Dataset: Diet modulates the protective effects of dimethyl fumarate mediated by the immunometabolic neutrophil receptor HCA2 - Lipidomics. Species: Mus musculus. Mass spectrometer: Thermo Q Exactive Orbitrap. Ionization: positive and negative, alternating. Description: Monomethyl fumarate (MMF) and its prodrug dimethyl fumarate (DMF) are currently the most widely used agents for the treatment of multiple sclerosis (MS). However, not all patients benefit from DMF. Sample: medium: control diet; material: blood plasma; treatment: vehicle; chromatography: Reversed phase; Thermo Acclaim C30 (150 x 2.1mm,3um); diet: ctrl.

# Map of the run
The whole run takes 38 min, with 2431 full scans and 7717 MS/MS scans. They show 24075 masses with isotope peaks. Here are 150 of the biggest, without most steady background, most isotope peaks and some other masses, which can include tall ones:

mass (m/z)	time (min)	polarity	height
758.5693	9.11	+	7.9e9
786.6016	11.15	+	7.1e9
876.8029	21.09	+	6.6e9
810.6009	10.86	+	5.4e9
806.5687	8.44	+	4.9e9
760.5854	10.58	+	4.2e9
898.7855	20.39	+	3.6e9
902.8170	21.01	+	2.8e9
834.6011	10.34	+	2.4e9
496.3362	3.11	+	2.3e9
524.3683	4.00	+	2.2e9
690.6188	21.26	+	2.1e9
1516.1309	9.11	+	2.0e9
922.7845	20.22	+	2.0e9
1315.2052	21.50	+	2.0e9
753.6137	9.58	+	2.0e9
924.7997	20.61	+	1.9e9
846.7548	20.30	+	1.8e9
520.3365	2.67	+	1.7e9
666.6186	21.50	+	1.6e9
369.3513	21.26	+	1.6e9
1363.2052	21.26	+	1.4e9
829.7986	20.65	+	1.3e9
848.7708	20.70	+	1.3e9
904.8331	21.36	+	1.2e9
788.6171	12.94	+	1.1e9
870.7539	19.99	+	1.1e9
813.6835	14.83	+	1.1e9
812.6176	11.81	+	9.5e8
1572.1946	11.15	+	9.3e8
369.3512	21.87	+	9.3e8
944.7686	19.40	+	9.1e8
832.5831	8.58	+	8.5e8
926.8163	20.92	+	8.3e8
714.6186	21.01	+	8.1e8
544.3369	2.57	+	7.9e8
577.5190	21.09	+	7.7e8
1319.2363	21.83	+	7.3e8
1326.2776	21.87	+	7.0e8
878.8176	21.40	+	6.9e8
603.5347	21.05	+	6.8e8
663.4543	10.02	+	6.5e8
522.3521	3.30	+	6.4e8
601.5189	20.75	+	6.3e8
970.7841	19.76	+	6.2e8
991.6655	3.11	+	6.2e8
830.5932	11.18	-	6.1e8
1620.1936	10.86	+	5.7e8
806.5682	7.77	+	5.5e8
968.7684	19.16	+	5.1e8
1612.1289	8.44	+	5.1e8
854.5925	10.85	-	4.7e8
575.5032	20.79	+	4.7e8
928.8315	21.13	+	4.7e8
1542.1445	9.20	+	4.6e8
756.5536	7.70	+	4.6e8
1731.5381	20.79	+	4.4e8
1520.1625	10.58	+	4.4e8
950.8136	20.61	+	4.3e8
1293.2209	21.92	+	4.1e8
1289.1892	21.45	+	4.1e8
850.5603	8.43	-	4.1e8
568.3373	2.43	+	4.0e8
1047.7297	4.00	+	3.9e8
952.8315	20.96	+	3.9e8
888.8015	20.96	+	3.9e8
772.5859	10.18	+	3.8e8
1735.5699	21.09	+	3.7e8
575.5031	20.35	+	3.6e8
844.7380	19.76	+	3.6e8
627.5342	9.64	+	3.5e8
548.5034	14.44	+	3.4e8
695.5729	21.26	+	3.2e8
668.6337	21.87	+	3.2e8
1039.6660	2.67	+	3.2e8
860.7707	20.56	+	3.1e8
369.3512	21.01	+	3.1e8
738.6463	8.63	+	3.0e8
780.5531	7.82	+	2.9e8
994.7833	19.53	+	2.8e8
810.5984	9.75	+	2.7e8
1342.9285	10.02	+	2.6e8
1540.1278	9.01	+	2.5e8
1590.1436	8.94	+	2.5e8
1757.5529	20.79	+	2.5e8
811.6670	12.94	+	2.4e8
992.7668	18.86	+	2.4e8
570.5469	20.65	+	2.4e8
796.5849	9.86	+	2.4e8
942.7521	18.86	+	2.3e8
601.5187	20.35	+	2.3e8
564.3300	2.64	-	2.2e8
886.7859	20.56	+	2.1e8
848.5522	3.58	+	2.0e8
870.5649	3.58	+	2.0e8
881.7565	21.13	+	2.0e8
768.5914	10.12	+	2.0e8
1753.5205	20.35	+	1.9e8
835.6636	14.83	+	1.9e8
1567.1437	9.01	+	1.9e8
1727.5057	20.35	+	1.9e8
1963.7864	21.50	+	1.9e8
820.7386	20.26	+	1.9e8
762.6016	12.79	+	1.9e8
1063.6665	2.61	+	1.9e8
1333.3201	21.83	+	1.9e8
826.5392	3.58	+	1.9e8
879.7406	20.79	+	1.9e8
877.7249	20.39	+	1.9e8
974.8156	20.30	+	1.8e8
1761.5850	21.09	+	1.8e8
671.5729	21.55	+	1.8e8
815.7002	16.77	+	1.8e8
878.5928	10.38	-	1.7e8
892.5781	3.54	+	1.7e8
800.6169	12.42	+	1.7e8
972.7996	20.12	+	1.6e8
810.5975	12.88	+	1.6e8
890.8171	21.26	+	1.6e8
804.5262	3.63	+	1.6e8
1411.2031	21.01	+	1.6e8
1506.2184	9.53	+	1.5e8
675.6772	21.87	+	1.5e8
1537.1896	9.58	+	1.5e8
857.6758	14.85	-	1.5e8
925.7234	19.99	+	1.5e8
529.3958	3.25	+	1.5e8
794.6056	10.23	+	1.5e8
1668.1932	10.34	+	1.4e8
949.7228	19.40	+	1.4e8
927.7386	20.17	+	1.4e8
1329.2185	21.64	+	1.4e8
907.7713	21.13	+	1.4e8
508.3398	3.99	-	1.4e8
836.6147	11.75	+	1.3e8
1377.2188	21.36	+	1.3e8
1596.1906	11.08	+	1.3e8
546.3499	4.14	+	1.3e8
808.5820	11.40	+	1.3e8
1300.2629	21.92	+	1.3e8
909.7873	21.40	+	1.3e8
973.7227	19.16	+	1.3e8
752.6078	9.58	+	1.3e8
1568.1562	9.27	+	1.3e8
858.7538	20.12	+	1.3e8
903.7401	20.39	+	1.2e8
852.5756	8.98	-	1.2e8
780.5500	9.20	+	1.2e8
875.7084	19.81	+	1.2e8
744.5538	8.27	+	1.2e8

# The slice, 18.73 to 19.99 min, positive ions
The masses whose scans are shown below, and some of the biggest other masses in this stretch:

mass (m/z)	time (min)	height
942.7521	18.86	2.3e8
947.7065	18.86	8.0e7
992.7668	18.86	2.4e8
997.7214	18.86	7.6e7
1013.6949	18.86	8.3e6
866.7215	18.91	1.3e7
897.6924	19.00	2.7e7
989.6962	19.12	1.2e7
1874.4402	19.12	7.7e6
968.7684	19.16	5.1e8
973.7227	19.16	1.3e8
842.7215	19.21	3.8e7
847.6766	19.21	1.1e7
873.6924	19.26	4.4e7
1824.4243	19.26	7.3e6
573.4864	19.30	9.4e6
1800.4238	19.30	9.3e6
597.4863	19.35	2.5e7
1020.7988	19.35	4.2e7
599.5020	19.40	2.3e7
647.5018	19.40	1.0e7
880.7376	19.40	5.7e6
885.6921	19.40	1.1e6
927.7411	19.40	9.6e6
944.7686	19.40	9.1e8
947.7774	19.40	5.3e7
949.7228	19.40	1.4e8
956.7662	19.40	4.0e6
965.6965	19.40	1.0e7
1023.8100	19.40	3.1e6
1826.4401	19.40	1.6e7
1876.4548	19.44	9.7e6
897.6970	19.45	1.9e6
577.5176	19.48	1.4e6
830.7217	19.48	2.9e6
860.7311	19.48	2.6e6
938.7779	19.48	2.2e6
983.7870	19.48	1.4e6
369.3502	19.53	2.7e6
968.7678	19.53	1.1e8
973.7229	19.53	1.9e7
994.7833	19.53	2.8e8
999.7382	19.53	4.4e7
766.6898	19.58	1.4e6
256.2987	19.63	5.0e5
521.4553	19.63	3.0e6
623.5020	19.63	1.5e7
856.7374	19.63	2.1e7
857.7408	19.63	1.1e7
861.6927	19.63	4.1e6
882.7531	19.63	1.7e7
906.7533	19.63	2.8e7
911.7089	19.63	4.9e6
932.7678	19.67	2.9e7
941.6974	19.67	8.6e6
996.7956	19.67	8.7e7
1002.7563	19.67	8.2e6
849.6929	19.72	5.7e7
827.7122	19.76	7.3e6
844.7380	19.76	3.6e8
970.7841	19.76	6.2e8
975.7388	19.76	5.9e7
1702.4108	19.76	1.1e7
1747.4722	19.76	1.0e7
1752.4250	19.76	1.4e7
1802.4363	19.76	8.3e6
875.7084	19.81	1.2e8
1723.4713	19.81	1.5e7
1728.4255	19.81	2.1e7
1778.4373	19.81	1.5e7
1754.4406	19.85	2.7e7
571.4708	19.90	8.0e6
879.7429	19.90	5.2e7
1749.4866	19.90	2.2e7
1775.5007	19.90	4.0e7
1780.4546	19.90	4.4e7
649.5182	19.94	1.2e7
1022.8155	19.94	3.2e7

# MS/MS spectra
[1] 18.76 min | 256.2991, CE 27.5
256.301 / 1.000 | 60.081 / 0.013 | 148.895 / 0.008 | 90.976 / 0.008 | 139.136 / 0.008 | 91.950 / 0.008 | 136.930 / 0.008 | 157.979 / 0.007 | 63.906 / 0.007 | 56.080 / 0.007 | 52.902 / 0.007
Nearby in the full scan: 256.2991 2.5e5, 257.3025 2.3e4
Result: Ion formula probably C17H38N+.

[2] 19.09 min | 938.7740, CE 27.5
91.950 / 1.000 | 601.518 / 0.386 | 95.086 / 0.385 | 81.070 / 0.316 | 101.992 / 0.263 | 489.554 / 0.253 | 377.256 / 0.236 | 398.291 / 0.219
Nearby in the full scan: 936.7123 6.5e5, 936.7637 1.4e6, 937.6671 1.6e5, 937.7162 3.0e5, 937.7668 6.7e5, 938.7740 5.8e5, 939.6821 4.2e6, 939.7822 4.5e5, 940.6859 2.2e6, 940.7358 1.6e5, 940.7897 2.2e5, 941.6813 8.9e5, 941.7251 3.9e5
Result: Ion formula probably C57H105NNaO7+. This ion alone may not settle the call.
Assigned peaks: 81.070 = C6H9+; 95.086 = C7H11+; 377.256 = C19H37O7+

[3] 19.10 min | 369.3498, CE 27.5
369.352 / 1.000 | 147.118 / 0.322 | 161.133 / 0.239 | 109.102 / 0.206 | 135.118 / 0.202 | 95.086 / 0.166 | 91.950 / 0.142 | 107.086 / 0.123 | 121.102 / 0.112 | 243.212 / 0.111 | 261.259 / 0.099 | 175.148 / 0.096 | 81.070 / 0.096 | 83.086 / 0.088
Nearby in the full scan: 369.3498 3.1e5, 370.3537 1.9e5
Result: Ion formula probably C27H45+.
Assigned peaks: 81.070 = C6H9+; 83.086 = C6H11+; 95.086 = C7H11+; 107.086 = C8H11+; 109.102 = C8H13+; 121.102 = C9H13+; 135.118 = C10H15+; 147.118 = C11H15+; 161.133 = C12H17+; 175.148 = C13H19+ loss of C14H26; 243.212 = C18H27+ loss of C9H18; 261.259 = C19H33+ loss of C8H12; 369.352 = C27H45+ precursor

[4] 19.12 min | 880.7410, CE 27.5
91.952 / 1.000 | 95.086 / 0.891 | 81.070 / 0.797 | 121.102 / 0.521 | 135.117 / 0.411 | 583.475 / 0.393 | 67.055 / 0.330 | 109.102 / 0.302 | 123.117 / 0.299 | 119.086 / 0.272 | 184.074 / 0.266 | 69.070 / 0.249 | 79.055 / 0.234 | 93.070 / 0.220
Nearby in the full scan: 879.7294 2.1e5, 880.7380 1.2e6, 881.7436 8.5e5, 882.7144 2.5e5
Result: Ion formula probably C56H98NO6+.
Assigned peaks: 67.055 = C5H7+; 69.070 = C5H9+; 79.055 = C6H7+; 81.070 = C6H9+; 93.070 = C7H9+; 95.086 = C7H11+; 109.102 = C8H13+; 119.086 = C9H11+; 121.102 = C9H13+; 123.117 = C9H15+; 135.117 = C10H15+; 583.475 = C38H63O4+

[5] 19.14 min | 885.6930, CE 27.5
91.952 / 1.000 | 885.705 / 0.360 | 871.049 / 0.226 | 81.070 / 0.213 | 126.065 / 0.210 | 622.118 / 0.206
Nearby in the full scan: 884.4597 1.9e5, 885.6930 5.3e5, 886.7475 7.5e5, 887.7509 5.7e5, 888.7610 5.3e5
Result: Ion formula probably C56H94NaO6+. This ion alone may not settle the call. Much of the strong signal is not assigned to this ion.

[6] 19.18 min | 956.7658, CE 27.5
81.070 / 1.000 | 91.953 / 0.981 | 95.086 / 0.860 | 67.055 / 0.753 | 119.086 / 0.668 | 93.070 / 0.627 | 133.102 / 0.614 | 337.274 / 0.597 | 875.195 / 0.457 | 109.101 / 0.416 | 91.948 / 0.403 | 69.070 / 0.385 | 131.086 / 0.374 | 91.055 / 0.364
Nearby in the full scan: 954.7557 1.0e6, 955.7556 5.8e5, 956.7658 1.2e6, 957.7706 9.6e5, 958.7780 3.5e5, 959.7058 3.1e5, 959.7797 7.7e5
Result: Ion formula probably C62H102NO6+.
Assigned peaks: 67.055 = C5H7+; 69.070 = C5H9+; 81.070 = C6H9+; 91.055 = C7H7+; 93.070 = C7H9+; 95.086 = C7H11+; 109.101 = C8H13+; 119.086 = C9H11+; 131.086 = C10H11+; 133.102 = C10H13+; 337.274 = C21H37O3+

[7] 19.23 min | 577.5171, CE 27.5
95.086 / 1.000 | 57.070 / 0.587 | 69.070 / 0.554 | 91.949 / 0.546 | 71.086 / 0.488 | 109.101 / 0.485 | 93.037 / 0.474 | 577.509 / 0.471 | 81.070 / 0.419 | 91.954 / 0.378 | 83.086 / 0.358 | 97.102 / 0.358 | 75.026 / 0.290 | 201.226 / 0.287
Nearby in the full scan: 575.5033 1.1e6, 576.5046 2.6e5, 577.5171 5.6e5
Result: Ion formula probably C37H69O4+.
Assigned peaks: 57.070 = C4H9+; 69.070 = C5H9+; 71.086 = C5H11+; 81.070 = C6H9+; 83.086 = C6H11+; 95.086 = C7H11+; 97.102 = C7H13+; 109.101 = C8H13+

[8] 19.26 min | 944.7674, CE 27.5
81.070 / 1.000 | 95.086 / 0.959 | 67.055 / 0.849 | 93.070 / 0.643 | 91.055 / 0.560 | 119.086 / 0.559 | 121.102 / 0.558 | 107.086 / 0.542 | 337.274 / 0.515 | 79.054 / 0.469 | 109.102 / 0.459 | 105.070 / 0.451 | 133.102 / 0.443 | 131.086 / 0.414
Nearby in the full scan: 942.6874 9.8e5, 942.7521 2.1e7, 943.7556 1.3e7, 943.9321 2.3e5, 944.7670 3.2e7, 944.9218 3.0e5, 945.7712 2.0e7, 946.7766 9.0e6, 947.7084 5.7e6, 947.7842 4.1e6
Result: Ion formula probably C61H100NO6+.

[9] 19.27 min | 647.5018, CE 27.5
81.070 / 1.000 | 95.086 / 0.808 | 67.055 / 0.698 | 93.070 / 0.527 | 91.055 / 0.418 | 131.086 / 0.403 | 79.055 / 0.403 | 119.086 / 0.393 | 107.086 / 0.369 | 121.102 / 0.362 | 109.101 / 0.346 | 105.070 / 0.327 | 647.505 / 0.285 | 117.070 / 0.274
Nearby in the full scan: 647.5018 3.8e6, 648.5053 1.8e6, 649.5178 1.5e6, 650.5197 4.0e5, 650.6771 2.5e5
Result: Ion C43H67O4+, likely [M+H-H2O]+ of C43H68O5; structure open.
Assigned peaks: 67.055 = C5H7+; 79.055 = C6H7+; 81.070 = C6H9+; 91.055 = C7H7+; 93.070 = C7H9+; 95.086 = C7H11+; 105.070 = C8H9+; 107.086 = C8H11+; 109.101 = C8H13+; 117.070 = C9H9+; 119.086 = C9H11+; 121.102 = C9H13+; 131.086 = C10H11+; 647.505 = C43H67O4+ precursor

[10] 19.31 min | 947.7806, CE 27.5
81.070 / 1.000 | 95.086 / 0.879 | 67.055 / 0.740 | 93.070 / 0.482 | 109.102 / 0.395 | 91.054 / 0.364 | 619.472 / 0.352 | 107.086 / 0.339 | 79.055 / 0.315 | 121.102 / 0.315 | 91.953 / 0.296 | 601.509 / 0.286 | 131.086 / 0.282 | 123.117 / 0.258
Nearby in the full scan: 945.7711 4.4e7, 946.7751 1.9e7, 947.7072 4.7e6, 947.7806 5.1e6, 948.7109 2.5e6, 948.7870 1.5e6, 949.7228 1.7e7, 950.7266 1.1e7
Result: Ion formula probably C60H103N2O6+. This ion alone may not settle the call.
Assigned peaks: 67.055 = C5H7+; 79.055 = C6H7+; 81.070 = C6H9+; 91.054 = C7H7+; 93.070 = C7H9+; 95.086 = C7H11+; 107.086 = C8H11+; 109.102 = C8H13+; 121.102 = C9H13+; 123.117 = C9H15+; 131.086 = C10H11+; 601.509 = C41H65N2O+

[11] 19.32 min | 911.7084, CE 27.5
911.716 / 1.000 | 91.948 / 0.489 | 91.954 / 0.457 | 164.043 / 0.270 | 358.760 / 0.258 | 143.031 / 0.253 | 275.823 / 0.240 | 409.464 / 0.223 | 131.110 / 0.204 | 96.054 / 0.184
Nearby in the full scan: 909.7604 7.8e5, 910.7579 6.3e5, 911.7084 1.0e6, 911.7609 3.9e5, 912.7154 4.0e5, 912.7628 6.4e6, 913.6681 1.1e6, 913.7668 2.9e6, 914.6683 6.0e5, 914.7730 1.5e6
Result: Ion formula C58H96NaO6+; adduct and structure open. This ion alone may not settle the call. Much of the strong signal is not assigned to this ion.

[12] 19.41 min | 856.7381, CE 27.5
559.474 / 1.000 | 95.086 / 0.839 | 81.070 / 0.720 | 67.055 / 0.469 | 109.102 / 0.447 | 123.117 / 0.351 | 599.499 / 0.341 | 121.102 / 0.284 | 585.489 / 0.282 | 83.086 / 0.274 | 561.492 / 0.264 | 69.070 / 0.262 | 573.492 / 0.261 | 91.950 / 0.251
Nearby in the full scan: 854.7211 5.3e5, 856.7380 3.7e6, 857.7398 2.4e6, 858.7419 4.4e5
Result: Level 3: TG 51:5 | C54H94O6 | [M+NH4]+.
Assigned peaks: 67.055 = C5H7+; 69.070 = C5H9+; 81.070 = C6H9+; 83.086 = C6H11+; 95.086 = C7H11+; 109.102 = C8H13+; 121.102 = C9H13+; 123.117 = C9H15+; 559.474 = C36H63O4+; 561.492 = C36H65O4+; 573.492 = C37H65O4+; 585.489 = C38H65O4+

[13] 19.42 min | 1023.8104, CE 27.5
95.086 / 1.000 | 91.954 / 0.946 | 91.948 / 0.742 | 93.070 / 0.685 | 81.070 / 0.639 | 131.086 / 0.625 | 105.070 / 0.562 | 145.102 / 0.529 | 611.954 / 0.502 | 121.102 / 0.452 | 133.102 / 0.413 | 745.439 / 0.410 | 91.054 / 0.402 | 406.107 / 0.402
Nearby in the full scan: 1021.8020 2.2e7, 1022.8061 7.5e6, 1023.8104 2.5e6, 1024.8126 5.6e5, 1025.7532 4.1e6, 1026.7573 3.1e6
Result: Ion formula C66H107N2O6+; adduct and structure open. This ion alone may not settle the call.
Assigned peaks: 81.070 = C6H9+; 91.054 = C7H7+; 93.070 = C7H9+; 95.086 = C7H11+; 105.070 = C8H9+; 121.102 = C9H13+; 131.086 = C10H11+; 133.102 = C10H13+; 145.102 = C11H13+

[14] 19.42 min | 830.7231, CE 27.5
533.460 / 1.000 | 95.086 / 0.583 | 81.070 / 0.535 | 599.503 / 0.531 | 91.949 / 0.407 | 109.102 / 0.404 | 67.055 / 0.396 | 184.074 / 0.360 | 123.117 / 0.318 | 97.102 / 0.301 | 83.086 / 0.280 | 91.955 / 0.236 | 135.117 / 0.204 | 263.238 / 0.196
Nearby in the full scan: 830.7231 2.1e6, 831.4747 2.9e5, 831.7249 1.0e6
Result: triacylglycerol; TG 49:4; C52H92O6; [M+NH4]+.
Assigned peaks: 67.055 = C5H7+; 81.070 = C6H9+; 83.086 = C6H11+; 95.086 = C7H11+; 97.102 = C7H13+; 109.102 = C8H13+; 123.117 = C9H15+; 135.117 = C10H15+; 263.238 = C18H31O+; 533.460 = C34H61O4+; 599.503 = C39H67O4+

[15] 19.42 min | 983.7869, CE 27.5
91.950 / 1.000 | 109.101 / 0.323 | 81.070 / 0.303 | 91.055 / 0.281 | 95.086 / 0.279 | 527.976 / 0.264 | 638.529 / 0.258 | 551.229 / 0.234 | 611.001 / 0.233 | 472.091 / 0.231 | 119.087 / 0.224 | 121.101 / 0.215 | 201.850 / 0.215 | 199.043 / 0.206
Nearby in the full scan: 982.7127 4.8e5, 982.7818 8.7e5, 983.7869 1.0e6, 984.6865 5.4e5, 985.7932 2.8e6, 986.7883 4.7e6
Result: Small ions: 119.087 C9H11+, 109.101 C8H13+, 95.086 C7H11+, 91.055 C7H7+, 81.070 C6H9+. Formula: undetermined. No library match.

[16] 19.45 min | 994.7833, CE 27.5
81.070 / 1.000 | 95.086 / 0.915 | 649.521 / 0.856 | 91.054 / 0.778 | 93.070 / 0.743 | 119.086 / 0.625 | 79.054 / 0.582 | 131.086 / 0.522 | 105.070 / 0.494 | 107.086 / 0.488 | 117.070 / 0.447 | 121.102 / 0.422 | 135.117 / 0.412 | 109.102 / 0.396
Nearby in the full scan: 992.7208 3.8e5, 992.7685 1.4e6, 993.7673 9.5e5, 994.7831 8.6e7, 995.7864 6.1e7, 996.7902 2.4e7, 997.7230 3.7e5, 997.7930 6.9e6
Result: Ion formula probably C65H104NO6+.
Assigned peaks: 79.054 = C6H7+; 81.070 = C6H9+; 91.054 = C7H7+; 93.070 = C7H9+; 95.086 = C7H11+; 105.070 = C8H9+; 107.086 = C8H11+; 109.102 = C8H13+; 117.070 = C9H9+; 119.086 = C9H11+; 121.102 = C9H13+; 131.086 = C10H11+; 135.117 = C10H15+; 649.521 = C43H69O4+

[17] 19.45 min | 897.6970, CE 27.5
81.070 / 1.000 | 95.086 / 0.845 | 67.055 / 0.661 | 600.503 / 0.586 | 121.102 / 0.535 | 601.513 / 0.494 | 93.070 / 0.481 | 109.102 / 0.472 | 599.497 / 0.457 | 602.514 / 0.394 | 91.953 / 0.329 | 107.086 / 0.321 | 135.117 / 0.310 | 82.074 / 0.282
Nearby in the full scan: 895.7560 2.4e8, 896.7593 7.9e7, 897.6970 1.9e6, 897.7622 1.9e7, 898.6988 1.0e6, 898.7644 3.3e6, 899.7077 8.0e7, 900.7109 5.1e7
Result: Ion formula probably C57H94NaO6+.
Assigned peaks: 67.055 = C5H7+; 81.070 = C6H9+; 93.070 = C7H9+; 95.086 = C7H11+; 107.086 = C8H11+; 109.102 = C8H13+; 121.102 = C9H13+; 135.117 = C10H15+

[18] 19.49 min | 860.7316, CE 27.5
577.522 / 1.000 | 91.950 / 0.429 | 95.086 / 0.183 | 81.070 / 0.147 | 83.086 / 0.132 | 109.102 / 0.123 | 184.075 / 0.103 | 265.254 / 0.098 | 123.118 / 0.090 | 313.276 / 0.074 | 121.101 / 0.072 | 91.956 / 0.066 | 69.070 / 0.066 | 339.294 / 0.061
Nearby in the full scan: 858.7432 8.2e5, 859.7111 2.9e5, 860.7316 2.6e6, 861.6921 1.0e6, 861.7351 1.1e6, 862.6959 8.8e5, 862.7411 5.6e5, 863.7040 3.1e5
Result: Small ions: 123.118 C9H15+, 121.101 C9H13+, 109.102 C8H13+, 95.086 C7H11+, 83.086 C6H11+, 81.070 C6H9+, 69.070 C5H9+. Formula: undetermined. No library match.

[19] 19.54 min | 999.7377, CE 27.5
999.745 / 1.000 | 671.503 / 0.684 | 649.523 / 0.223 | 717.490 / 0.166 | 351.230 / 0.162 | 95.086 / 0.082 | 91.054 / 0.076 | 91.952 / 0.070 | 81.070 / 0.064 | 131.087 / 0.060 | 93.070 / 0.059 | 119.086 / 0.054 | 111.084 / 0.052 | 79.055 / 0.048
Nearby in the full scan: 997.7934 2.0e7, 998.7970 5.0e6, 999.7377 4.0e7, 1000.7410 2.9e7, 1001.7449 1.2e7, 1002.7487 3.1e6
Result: Ion C65H100NaO6+, likely [M+Na]+ of C65H100O6; structure open. Likely class: Glycerolipids.
Assigned peaks: 79.055 = C6H7+; 81.070 = C6H9+; 91.054 = C7H7+; 93.070 = C7H9+; 95.086 = C7H11+; 119.086 = C9H11+; 131.087 = C10H11+; 999.745 = C65H100NaO6+ precursor

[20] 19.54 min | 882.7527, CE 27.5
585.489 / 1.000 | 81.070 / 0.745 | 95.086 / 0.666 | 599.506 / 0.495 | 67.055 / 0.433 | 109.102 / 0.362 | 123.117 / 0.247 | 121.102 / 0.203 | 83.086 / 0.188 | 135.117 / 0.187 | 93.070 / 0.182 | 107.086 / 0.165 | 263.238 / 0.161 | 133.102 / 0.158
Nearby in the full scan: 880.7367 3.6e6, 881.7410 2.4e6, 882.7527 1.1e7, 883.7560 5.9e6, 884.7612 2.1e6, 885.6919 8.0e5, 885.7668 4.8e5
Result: triacylglycerol; TG 53:6; C56H96O6; [M+NH4]+.
Assigned peaks: 67.055 = C5H7+; 81.070 = C6H9+; 83.086 = C6H11+; 93.070 = C7H9+; 95.086 = C7H11+; 107.086 = C8H11+; 109.102 = C8H13+; 121.102 = C9H13+; 123.117 = C9H15+; 133.102 = C10H13+; 135.117 = C10H15+; 263.238 = C18H31O+; 585.489 = C38H65O4+; 599.506 = C39H67O4+

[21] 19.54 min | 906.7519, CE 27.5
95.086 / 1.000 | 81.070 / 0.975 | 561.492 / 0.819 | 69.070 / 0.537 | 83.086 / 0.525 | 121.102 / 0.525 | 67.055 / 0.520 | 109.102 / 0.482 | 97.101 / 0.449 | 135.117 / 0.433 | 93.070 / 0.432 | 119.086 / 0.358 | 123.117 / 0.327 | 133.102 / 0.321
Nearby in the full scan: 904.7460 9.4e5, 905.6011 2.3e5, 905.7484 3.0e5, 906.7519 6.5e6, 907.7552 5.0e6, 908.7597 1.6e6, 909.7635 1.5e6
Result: [M+NH4]+ of TG 55:8, C58H96O6 (rule-based lipid annotation).
Assigned peaks: 67.055 = C5H7+; 69.070 = C5H9+; 81.070 = C6H9+; 83.086 = C6H11+; 93.070 = C7H9+; 95.086 = C7H11+; 97.101 = C7H13+; 109.102 = C8H13+; 119.086 = C9H11+; 121.102 = C9H13+; 123.117 = C9H15+; 133.102 = C10H13+; 135.117 = C10H15+; 561.492 = C36H65O4+

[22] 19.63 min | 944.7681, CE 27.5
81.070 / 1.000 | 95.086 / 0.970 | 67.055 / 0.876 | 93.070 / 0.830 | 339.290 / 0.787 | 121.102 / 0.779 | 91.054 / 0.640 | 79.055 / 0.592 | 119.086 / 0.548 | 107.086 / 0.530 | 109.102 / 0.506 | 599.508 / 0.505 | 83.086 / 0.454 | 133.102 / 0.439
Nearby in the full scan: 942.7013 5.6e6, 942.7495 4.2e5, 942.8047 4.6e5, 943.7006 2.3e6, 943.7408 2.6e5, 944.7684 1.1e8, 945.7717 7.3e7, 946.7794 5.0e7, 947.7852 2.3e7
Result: Ion formula C61H102NO6+; adduct and structure open. Likely class: Glycerolipids.
Assigned peaks: 67.055 = C5H7+; 79.055 = C6H7+; 81.070 = C6H9+; 83.086 = C6H11+; 91.054 = C7H7+; 93.070 = C7H9+; 95.086 = C7H11+; 107.086 = C8H11+; 109.102 = C8H13+; 119.086 = C9H11+; 121.102 = C9H13+; 133.102 = C10H13+; 339.290 = C21H39O3+

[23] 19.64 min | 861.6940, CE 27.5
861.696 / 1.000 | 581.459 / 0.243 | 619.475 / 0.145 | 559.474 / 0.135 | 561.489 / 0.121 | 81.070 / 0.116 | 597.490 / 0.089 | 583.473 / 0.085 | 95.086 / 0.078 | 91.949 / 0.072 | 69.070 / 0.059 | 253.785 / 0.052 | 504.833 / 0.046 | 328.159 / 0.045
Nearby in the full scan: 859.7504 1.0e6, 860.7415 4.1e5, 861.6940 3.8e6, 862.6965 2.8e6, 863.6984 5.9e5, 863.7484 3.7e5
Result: This mass peaks at the same time as that of scan 12, and the two masses fit one molecule, C54H94O6, as [M+NH4]+ there and [M+Na]+ here. So this ion is probably C54H94NaO6+.
Assigned peaks: 69.070 = C5H9+; 81.070 = C6H9+; 95.086 = C7H11+; 619.475 = C39H64NaO4+; 861.696 = C54H94NaO6+ precursor

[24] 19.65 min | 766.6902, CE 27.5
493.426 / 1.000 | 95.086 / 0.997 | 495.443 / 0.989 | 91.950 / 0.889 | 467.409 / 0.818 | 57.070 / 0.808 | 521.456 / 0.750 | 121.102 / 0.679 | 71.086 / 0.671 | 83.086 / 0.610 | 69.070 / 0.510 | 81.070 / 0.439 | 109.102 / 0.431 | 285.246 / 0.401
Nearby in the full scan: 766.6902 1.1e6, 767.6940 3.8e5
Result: Ion formula C47H92NO6+; adduct and structure open. Likely class: Glycerolipids.
Assigned peaks: 57.070 = C4H9+; 69.070 = C5H9+; 71.086 = C5H11+; 81.070 = C6H9+; 83.086 = C6H11+; 95.086 = C7H11+; 109.102 = C8H13+; 121.102 = C9H13+; 467.409 = C29H55O4+; 493.426 = C31H57O4+; 495.443 = C31H59O4+; 521.456 = C33H61O4+

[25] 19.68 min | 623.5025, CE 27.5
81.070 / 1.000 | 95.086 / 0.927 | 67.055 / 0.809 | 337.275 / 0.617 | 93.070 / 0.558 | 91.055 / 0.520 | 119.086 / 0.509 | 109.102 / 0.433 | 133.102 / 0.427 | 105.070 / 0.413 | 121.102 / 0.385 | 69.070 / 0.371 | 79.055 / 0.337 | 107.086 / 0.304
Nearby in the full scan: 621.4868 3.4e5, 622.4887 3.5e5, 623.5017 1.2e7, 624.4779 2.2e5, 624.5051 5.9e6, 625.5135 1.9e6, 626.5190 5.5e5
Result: Ion formula C41H67O4+; adduct and structure open. Likely class: Glycerolipids.
Assigned peaks: 67.055 = C5H7+; 69.070 = C5H9+; 79.055 = C6H7+; 81.070 = C6H9+; 91.055 = C7H7+; 93.070 = C7H9+; 95.086 = C7H11+; 105.070 = C8H9+; 107.086 = C8H11+; 109.102 = C8H13+; 119.086 = C9H11+; 121.102 = C9H13+; 133.102 = C10H13+; 337.275 = C21H37O3+

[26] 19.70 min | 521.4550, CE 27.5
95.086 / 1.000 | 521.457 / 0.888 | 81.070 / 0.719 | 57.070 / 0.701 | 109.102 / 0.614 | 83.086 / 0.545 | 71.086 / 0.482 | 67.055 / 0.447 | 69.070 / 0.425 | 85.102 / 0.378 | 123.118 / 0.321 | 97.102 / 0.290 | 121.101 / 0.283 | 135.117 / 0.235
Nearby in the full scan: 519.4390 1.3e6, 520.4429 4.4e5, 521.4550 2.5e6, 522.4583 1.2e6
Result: Ion C33H61O4+, likely [M+H-H2O]+ of C33H62O5; structure open. Likely class: Glycerolipids.
Assigned peaks: 57.070 = C4H9+; 67.055 = C5H7+; 69.070 = C5H9+; 71.086 = C5H11+; 81.070 = C6H9+; 83.086 = C6H11+; 85.102 = C6H13+; 95.086 = C7H11+; 97.102 = C7H13+; 109.102 = C8H13+; 121.101 = C9H13+; 123.118 = C9H15+; 135.117 = C10H15+; 521.457 = C33H61O4+ precursor

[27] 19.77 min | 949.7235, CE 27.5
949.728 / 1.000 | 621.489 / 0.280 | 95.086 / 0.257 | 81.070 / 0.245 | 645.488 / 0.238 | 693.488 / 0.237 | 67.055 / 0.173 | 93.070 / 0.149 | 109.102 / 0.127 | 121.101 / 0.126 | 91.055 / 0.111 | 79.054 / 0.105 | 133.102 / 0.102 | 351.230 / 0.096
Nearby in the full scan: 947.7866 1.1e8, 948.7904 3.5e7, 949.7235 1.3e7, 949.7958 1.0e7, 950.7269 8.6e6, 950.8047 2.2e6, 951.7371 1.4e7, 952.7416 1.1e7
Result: Elutes with scan 22, and together they fit one molecule, C61H98O6, as [M+NH4]+ there and [M+Na]+ here. So this ion is probably C61H98NaO6+.
Assigned peaks: 67.055 = C5H7+; 79.054 = C6H7+; 81.070 = C6H9+; 91.055 = C7H7+; 93.070 = C7H9+; 95.086 = C7H11+; 109.102 = C8H13+; 121.101 = C9H13+; 133.102 = C10H13+; 693.488 = C45H66NaO4+; 949.728 = C61H98NaO6+ precursor

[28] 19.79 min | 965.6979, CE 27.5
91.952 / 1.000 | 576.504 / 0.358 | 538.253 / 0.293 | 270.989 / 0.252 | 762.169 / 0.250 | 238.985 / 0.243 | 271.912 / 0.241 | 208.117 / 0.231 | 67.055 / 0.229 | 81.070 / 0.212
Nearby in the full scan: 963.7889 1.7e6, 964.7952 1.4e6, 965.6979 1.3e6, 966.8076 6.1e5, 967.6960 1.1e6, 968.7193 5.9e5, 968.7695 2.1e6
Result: Elutes with scan 22, and together they fit one molecule, C61H98O6, as [M+NH4]+ there and [M+K]+ here. That would make the ion C61H98KO6+.

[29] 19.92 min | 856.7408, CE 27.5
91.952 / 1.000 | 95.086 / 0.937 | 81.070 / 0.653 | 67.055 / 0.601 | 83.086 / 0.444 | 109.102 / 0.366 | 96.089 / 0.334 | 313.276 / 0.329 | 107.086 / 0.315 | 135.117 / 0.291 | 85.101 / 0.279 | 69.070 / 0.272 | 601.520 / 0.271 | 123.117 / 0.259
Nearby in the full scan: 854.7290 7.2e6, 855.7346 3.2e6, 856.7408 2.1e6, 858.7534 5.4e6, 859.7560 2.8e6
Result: Ion formula probably C54H98NO6+.
Assigned peaks: 67.055 = C5H7+; 69.070 = C5H9+; 81.070 = C6H9+; 83.086 = C6H11+; 85.101 = C6H13+; 95.086 = C7H11+; 107.086 = C8H11+; 109.102 = C8H13+; 123.117 = C9H15+; 135.117 = C10H15+; 313.276 = C19H37O3+; 601.520 = C39H69O4+

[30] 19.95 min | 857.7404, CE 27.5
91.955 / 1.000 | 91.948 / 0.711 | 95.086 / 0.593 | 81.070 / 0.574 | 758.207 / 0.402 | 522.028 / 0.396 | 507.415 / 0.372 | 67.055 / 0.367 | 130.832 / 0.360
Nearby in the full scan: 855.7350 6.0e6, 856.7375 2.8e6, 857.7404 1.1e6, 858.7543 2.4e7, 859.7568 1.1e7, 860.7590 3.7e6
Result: Ion formula probably C54H98NO6+. What was isolated is the M+1 isotope of that ion.

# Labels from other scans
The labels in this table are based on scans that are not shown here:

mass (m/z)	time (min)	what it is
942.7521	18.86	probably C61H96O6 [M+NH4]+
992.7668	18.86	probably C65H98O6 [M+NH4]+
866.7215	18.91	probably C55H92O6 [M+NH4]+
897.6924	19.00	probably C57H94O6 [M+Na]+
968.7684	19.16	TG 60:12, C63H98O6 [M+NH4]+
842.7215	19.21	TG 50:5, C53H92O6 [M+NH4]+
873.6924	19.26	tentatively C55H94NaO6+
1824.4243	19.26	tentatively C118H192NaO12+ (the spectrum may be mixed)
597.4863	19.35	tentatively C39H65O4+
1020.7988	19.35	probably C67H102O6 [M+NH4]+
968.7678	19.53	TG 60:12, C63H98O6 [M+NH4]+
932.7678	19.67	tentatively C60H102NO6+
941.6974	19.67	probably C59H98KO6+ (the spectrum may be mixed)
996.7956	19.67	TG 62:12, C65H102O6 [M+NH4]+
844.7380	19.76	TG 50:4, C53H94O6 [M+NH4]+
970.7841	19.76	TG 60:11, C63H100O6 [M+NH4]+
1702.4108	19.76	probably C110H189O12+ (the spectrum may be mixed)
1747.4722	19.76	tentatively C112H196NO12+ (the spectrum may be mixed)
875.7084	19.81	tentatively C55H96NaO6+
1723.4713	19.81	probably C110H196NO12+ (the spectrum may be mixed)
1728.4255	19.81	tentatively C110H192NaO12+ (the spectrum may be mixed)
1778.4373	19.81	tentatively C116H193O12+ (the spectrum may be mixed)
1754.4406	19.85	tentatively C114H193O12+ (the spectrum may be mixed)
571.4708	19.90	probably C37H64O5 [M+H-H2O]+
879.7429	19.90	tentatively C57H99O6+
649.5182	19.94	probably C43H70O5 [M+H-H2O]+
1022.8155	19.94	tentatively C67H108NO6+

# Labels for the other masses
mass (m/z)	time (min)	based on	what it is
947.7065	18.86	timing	probably [M+Na]+ of the molecule that gives 942.7521 (C61H96O6)
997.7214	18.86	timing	probably [M+Na]+ of the molecule that gives 992.7668 (C65H98O6)
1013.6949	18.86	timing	probably [M+K]+ of the molecule that gives 992.7668 (C65H98O6)
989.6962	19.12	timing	probably [M+K]+ of the molecule that gives 968.7684 (TG 60:12)
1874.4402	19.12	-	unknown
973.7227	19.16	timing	probably [M+Na]+ of the molecule that gives 968.7684 (TG 60:12)
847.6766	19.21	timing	probably [M+Na]+ of the molecule that gives 842.7215 (TG 50:5)
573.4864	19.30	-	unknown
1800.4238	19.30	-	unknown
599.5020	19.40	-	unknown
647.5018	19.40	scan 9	probably C43H68O5 [M+H-H2O]+
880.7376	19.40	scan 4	tentatively C56H98NO6+
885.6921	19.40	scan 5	tentatively C56H94NaO6+ (the spectrum may be mixed)
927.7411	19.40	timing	probably [M+H]+ of the molecule that gives 949.7228 (tentatively C61H98O6)
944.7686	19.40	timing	probably [M+NH4]+ of the molecule that gives 949.7228 (tentatively C61H98O6)
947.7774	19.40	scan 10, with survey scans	probably an isotope peak of 944.7686, and not the ion that its scan alone suggests
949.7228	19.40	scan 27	tentatively C61H98NaO6+, which with 927.7411, 944.7686, 965.6965 and 1876.4548 fits [M+Na]+ of C61H98O6
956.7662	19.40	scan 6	tentatively C62H102NO6+
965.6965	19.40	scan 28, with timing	probably [M+K]+ of the molecule that gives 949.7228 (tentatively C61H98O6)
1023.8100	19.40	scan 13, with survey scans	probably an isotope peak of 1020.7988, and not the ion that its scan alone suggests
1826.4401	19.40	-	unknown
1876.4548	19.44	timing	probably [2M+Na]+ of the molecule that gives 949.7228 (tentatively C61H98O6)
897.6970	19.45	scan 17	tentatively C57H94NaO6+
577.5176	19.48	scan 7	tentatively C37H69O4+
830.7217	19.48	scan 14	TG 49:4, C52H92O6 [M+NH4]+
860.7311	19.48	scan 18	unknown
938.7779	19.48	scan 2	tentatively C57H105NNaO7+
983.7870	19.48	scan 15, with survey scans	probably an isotope peak of 982.7824
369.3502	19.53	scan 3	tentatively C27H45+
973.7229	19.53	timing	probably [M+Na]+ of the molecule that gives 968.7678 (TG 60:12)
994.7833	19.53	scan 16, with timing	probably [M+NH4]+ of the molecule that gives 999.7382 (C65H100O6)
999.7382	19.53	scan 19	probably C65H100O6 [M+Na]+
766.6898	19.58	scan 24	C47H92NO6+
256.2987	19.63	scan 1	tentatively C17H38N+
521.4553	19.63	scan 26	probably C33H62O5 [M+H-H2O]+
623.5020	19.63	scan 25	C41H67O4+
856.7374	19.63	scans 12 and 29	TG 51:5, C54H94O6 [M+NH4]+
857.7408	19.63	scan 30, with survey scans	probably an isotope peak of 856.7374
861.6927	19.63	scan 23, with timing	probably [M+Na]+ of the molecule that gives 856.7374 (TG 51:5)
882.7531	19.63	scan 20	TG 53:6, C56H96O6 [M+NH4]+
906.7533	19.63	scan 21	TG 55:8, C58H96O6 [M+NH4]+
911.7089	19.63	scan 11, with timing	probably [M+Na]+ of the molecule that gives 906.7533 (TG 55:8)
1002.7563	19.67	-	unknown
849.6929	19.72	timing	probably [M+Na]+ of the molecule that gives 844.7380 (TG 50:4)
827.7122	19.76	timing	probably [M+H]+ of the molecule that gives 844.7380 (TG 50:4)
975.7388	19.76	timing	probably [M+Na]+ of the molecule that gives 970.7841 (TG 60:11)
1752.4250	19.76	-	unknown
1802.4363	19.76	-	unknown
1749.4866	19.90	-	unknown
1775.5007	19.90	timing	probably [2M+NH4]+ of the molecule that gives 879.7429 (tentatively C57H98O6)
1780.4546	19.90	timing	probably [2M+Na]+ of the molecule that gives 879.7429 (tentatively C57H98O6)

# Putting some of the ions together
- At 18.86 min, 3 masses probably come from one molecule, C65H98O6: 992.7668 [M+NH4]+, 997.7214 [M+Na]+ and 1013.6949 [M+K]+.
- At 18.86 min, 2 masses probably come from one molecule, C61H96O6: 942.7521 [M+NH4]+ and 947.7065 [M+Na]+.
- At 19.16 min, 3 masses probably come from one molecule, TG 60:12 (C63H98O6): 968.7684 [M+NH4]+, 973.7227 [M+Na]+ and 989.6962 [M+K]+.
- At 19.21 min, 2 masses probably come from one molecule, TG 50:5 (C53H92O6): 842.7215 [M+NH4]+ and 847.6766 [M+Na]+.
- At 19.40 min, 5 masses probably come from one molecule, C61H98O6: 949.7228 [M+Na]+, 927.7411 [M+H]+, 944.7686 [M+NH4]+, 965.6965 [M+K]+ and 1876.4548 [2M+Na]+.
- At 19.53 min, 2 masses probably come from one molecule, TG 60:12 (C63H98O6): 968.7678 [M+NH4]+ and 973.7229 [M+Na]+.
- At 19.53 min, 2 masses probably come from one molecule, C65H100O6: 999.7382 [M+Na]+ and 994.7833 [M+NH4]+.
- At 19.63 min, 2 masses probably come from one molecule, TG 55:8 (C58H96O6): 906.7533 [M+NH4]+ and 911.7089 [M+Na]+.
- At 19.63 min, 2 masses probably come from one molecule, TG 51:5 (C54H94O6): 856.7374 [M+NH4]+ and 861.6927 [M+Na]+.
- At 19.76 min, 2 masses probably come from one molecule, TG 60:11 (C63H100O6): 970.7841 [M+NH4]+ and 975.7388 [M+Na]+.
- At 19.76 min, 3 masses probably come from one molecule, TG 50:4 (C53H94O6): 844.7380 [M+NH4]+, 827.7122 [M+H]+ and 849.6929 [M+Na]+.
- At 19.90 min, 3 masses probably come from one molecule, C57H98O6: 879.7429 [M+H]+, 1780.4546 [2M+Na]+ and 1775.5007 [2M+NH4]+.